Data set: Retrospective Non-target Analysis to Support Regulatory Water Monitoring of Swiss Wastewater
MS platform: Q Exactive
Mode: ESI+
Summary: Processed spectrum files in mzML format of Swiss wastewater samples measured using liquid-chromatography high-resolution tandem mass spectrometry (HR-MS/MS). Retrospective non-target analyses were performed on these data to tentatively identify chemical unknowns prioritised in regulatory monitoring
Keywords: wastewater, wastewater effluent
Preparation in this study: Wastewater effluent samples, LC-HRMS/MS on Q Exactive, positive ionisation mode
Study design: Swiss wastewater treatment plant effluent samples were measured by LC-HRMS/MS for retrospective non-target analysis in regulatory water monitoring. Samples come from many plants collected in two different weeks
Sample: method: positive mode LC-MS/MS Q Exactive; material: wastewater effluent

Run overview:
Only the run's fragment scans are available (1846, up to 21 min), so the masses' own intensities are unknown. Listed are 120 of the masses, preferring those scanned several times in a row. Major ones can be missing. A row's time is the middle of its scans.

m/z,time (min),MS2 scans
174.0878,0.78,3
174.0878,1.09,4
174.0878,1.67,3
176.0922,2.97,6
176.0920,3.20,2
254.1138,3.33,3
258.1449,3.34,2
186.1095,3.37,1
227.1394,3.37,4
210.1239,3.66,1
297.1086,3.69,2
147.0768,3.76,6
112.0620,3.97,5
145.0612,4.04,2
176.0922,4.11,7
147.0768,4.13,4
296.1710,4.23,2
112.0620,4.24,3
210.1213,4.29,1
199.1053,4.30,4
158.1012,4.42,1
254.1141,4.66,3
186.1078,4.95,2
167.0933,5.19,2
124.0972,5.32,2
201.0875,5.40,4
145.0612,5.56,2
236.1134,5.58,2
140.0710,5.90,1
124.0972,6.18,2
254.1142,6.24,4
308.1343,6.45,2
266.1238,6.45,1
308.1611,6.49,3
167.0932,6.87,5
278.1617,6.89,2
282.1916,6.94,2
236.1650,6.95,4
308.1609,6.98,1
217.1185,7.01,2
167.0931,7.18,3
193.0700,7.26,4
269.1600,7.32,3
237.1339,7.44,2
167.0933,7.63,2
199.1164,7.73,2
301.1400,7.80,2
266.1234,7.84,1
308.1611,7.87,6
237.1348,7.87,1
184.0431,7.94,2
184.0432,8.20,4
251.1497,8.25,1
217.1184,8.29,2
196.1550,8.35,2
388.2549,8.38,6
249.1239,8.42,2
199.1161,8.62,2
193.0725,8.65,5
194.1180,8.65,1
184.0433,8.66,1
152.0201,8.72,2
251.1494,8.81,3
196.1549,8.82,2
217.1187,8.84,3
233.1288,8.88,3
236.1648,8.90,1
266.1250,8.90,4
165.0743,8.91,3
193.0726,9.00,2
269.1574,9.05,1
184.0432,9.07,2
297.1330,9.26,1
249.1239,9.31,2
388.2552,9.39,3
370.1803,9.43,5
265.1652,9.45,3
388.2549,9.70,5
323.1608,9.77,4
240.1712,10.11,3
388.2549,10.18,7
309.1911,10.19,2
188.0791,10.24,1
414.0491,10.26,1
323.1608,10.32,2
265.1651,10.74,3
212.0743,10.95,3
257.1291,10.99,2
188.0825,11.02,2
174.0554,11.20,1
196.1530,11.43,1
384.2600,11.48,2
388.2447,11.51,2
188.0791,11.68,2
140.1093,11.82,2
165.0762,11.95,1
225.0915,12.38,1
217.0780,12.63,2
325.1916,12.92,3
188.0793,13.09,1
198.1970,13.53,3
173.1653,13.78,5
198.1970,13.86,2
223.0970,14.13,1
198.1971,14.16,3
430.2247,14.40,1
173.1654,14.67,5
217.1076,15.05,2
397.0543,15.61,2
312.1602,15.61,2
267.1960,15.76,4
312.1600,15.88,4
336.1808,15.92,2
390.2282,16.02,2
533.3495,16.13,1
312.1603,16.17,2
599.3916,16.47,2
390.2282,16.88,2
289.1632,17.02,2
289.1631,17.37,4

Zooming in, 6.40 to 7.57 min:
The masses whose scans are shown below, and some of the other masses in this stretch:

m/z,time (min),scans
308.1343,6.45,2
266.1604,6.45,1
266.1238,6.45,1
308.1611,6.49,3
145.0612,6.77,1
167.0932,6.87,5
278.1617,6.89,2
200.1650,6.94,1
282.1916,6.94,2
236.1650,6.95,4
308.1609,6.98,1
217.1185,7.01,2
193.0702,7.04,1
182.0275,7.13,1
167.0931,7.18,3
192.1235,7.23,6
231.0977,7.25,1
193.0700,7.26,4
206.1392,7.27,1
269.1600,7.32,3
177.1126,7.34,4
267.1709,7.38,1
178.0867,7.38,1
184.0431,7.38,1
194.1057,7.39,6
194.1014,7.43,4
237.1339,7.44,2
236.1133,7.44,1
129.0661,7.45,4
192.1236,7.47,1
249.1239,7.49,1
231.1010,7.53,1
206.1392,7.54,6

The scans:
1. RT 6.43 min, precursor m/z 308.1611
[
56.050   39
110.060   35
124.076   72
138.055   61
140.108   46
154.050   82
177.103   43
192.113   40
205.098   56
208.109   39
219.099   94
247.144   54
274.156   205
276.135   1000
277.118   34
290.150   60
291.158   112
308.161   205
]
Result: Formula only (level 4): C15H21N3O4, [M+H]+.
Assigned peaks:
  124.076 = C7H10NO+ loss of C8H12N2O3
  138.055 = C7H8NO2+ loss of C8H14N2O2
  140.108 = C8H14NO+ loss of C7H8N2O3
  154.050 = C7H8NO3+ loss of C8H14N2O
  177.103 = C10H13N2O+ loss of C5H9NO3
  192.113 = C10H14N3O+ loss of C5H8O3
  205.098 = C11H13N2O2+ loss of C4H9NO2
  247.144 = C14H19N2O2+ loss of CH3NO2
  276.135 = C14H18N3O3+ loss of CH4O
  290.150 = C15H20N3O3+ loss of H2O
  291.158 = C15H21N3O3+•
  308.161 = C15H22N3O4+ precursor

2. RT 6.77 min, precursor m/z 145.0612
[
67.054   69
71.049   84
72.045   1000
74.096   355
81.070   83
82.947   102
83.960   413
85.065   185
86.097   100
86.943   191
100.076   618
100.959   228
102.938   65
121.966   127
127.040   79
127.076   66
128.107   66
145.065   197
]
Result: Ion formula probably C5H9N2O3+. This spectrum alone may not be enough to confirm it. Some main peaks are unassigned, so the spectrum may be mixed.

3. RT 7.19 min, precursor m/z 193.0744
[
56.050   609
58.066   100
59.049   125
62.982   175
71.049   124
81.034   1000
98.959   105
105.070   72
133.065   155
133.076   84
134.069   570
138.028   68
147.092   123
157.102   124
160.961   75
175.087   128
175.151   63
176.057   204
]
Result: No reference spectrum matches. Formula: undetermined. Low-mass fragments fit 71.049 C4H7O+, 59.049 C3H7O+, 58.066 C3H8N+, 56.050 C3H6N+.

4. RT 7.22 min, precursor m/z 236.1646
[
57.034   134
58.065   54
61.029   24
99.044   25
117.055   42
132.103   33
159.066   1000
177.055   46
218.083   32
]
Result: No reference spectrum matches. Formula: undetermined. Low-mass fragments fit 58.065 C3H8N+, 57.034 C3H5O+.

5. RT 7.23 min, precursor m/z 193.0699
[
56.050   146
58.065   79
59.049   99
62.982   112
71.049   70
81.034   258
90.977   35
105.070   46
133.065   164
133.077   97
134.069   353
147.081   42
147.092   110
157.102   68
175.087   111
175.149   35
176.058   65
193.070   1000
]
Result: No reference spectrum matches. Formula: undetermined. Low-mass fragments fit 105.070 C8H9+, 81.034 C5H5O+, 71.049 C4H7O+, 59.049 C3H7O+, 58.065 C3H8N+, 56.050 C3H6N+.

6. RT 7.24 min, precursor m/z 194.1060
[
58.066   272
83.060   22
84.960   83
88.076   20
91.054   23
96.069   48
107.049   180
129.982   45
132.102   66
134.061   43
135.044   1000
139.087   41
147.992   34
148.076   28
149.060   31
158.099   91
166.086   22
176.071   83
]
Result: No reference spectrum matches. Formula: undetermined. Low-mass fragments fit 58.066 C3H8N+.

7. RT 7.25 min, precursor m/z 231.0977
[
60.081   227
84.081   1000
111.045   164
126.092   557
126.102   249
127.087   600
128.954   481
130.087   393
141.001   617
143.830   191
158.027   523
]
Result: Ion formula C9H15N2O5+; adduct and structure open. This scan alone may not settle the call.
Assigned peaks:
  60.081 = C3H10N+ loss of C6H5NO5
  84.081 = C5H10N+ loss of C4H5NO5
  111.045 = C6H7O2+ loss of C3H8N2O3
  126.092 = C7H12NO+ loss of C2H3NO4
  127.087 = C6H11N2O+ loss of C3H4O4
  130.087 = C6H12NO2+ loss of C3H3NO3

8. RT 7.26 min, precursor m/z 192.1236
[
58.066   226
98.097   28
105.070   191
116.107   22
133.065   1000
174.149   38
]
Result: Ion formula probably C8H18NO4+. This spectrum alone may not be enough to confirm it.

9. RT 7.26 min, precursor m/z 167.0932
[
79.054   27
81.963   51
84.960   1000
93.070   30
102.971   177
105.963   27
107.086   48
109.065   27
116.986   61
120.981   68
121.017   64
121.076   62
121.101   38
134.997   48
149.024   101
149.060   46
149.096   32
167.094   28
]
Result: Ion formula probably C7H11N4O+. This spectrum alone may not be enough to confirm it. Some main peaks are unassigned, so the spectrum may be mixed.

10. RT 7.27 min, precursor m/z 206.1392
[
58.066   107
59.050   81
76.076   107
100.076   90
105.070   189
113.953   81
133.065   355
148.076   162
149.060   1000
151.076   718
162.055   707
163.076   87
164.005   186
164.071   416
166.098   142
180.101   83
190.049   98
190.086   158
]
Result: Ion formula probably C9H20NO4+. This spectrum alone may not be enough to confirm it. Some main peaks are unassigned, so the spectrum may be mixed.

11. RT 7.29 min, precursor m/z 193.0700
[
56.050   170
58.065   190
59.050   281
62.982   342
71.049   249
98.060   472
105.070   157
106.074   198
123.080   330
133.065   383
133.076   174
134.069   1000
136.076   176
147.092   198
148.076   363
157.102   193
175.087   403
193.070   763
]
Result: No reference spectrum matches. Formula: undetermined. Low-mass fragments fit 123.080 C8H11O+, 105.070 C8H9+, 98.060 C5H8NO+, 71.049 C4H7O+, 59.050 C3H7O+, 58.065 C3H8N+, 56.050 C3H6N+.

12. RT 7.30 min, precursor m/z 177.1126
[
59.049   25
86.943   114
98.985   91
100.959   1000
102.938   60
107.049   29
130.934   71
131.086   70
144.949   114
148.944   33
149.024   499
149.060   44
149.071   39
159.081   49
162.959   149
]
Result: Ion formula probably C8H17O4+. This spectrum alone may not be enough to confirm it. Some main peaks are unassigned, so the spectrum may be mixed.

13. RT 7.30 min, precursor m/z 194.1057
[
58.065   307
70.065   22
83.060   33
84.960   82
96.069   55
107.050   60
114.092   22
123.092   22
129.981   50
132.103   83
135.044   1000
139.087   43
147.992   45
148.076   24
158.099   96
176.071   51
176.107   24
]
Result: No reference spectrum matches. Formula: undetermined. Low-mass fragments fit 58.065 C3H8N+.

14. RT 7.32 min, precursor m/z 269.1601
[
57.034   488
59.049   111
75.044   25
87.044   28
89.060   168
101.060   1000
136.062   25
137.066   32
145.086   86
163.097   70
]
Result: Ion C11H25O7+, likely [M+H]+ of C11H24O7; structure open.
Ranked candidates for C11H24O7 [M+H]+:
  1,3-bis[2-(2-hydroxyethoxy)ethoxy]propan-2-ol, OCCOCCOCC(O)COCCOCCO (0.21)
  2-[2-[2,3-bis(2-hydroxyethoxy)propoxy]ethoxy]ethanol, OCCOCCOCC(COCCO)OCCO (0.09)
  2-[2-[1,3-bis(2-hydroxyethoxy)propan-2-yloxy]ethoxy]ethanol, OCCOCCOC(COCCO)COCCO (0.07)
  OCCOCCOCC(CO)OCCOCCO (in silico) (0.03)
  none of these (0.60)
Assigned peaks:
  57.034 = C3H5O+
  59.049 = C3H7O+
  89.060 = C4H9O2+ loss of C7H16O5
  101.060 = C5H9O2+
  145.086 = C7H13O3+
  163.097 = C7H15O4+ loss of C4H10O3

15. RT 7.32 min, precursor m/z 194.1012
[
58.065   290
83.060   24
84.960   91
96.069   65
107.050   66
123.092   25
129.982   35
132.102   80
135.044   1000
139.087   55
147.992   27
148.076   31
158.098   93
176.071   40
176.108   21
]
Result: Ion formula probably C10H13N2O2+. What was isolated is the M+1 isotope of that ion.

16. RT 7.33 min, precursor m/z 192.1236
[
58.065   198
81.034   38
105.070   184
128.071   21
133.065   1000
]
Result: Ion formula probably C8H18NO4+. This spectrum alone may not be enough to confirm it.

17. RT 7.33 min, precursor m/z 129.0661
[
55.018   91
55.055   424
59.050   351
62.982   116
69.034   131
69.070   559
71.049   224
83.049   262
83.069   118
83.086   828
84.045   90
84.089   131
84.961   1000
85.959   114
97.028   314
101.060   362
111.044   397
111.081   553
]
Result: Ion formula C5H9N2O2+; adduct and structure open.

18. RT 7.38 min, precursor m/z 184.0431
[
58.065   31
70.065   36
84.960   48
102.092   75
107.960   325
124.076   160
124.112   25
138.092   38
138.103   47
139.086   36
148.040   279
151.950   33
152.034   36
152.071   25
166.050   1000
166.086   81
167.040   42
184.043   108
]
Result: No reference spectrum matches. Formula: undetermined. Low-mass fragments fit 124.076 C7H10NO+.

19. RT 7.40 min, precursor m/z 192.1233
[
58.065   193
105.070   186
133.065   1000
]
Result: Ion formula probably C8H18NO4+. This spectrum alone may not be enough to confirm it.

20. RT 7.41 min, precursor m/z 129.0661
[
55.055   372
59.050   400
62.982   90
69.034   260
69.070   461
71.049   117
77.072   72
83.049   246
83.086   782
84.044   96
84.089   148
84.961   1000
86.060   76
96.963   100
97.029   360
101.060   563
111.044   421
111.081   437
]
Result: Ion formula C5H9N2O2+; adduct and structure open.

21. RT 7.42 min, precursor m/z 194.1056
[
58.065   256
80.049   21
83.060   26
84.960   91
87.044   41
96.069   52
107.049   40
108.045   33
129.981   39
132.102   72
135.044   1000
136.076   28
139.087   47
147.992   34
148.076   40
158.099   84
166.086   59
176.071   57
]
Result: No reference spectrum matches. Formula: undetermined. Low-mass fragments fit 58.065 C3H8N+.

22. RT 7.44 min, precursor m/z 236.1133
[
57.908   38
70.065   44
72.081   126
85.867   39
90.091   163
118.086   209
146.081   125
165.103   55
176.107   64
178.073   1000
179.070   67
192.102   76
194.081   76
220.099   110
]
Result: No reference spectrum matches. Formula: undetermined. Low-mass fragments fit 165.103 C9H13N2O+, 146.081 C6H12NO3+, 118.086 C5H12NO2+, 90.091 C4H12NO+, 72.081 C4H10N+.

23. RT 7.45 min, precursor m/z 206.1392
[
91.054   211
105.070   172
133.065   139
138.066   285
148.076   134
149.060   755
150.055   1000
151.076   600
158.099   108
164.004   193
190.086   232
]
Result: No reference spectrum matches. Formula: undetermined.

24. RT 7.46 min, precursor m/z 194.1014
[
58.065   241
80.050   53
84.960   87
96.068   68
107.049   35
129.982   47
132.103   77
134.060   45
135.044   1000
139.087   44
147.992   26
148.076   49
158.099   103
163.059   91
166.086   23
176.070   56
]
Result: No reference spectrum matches. Formula: undetermined. Low-mass fragments fit 132.103 C6H14NO2+, 80.050 C5H6N+, 58.065 C3H8N+.

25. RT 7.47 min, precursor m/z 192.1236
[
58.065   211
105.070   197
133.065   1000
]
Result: Ion formula probably C8H18NO4+. This spectrum alone may not be enough to confirm it.

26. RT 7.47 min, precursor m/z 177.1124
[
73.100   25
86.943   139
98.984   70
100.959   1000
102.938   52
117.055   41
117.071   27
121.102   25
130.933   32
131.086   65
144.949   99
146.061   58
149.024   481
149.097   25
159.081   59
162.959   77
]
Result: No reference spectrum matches. Formula: undetermined.

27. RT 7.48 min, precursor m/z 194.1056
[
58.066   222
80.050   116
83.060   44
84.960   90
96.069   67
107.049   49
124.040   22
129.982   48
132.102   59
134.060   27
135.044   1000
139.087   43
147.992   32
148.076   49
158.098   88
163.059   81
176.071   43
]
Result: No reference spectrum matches. Formula: undetermined. Low-mass fragments fit 58.066 C3H8N+.

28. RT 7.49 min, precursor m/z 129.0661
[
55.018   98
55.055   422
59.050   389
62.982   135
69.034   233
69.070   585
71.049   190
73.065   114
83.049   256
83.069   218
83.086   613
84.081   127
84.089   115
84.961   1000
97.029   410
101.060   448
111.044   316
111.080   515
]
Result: Ion formula C5H9N2O2+; adduct and structure open.

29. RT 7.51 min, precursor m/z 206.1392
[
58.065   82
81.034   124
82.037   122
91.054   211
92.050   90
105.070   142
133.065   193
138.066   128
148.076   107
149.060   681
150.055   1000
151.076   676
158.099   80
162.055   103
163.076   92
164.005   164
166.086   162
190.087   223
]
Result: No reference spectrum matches. Formula: undetermined. Low-mass fragments fit 58.065 C3H8N+.

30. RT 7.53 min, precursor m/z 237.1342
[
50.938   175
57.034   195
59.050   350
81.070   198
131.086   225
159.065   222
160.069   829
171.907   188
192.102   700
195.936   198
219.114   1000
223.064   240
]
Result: Ion formula probably C10H21O6+. This scan alone may not settle the call.

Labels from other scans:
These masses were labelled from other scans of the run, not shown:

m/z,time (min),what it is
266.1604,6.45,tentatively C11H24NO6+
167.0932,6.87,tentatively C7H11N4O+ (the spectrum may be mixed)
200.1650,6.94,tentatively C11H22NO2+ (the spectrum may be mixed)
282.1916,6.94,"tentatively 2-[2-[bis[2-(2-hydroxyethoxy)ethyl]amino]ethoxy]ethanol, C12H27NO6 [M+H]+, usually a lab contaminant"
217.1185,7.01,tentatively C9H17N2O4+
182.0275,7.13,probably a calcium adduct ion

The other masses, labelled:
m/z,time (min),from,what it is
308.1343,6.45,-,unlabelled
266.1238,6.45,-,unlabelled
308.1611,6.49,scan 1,probably C15H21N3O4 [M+H]+
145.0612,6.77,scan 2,tentatively C5H9N2O3+ (the spectrum may be mixed)
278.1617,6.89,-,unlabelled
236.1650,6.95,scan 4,unlabelled
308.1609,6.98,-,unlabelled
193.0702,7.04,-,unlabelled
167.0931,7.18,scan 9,tentatively C7H11N4O+ (the spectrum may be mixed)
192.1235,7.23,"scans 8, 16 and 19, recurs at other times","tentatively C8H18NO4+ (perhaps background, or a peak's tail)"
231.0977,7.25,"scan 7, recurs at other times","probably C9H15N2O5+ (perhaps background, or a peak's tail)"
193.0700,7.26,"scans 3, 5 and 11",unlabelled
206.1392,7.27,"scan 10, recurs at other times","tentatively C9H20NO4+ (the spectrum may be mixed) (perhaps background, or a peak's tail)"
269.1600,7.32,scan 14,probably C11H24O7 [M+H]+
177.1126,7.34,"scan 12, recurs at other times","tentatively C8H17O4+ (the spectrum may be mixed) (perhaps background, or a peak's tail)"
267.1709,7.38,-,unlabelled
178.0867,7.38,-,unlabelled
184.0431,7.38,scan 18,unlabelled
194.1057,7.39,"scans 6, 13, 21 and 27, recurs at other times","unlabelled (perhaps background, or a peak's tail)"
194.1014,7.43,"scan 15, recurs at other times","perhaps an isotope peak of C10H13N2O2+ (perhaps background, or a peak's tail)"
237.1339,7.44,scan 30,tentatively C10H21O6+
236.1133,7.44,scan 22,unlabelled
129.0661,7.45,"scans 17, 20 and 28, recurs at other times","probably C5H9N2O2+ (perhaps background, or a peak's tail)"
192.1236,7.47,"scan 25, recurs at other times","tentatively C8H18NO4+ (perhaps background, or a peak's tail)"
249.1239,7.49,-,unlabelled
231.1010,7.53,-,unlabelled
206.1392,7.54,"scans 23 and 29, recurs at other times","unlabelled (perhaps background, or a peak's tail)"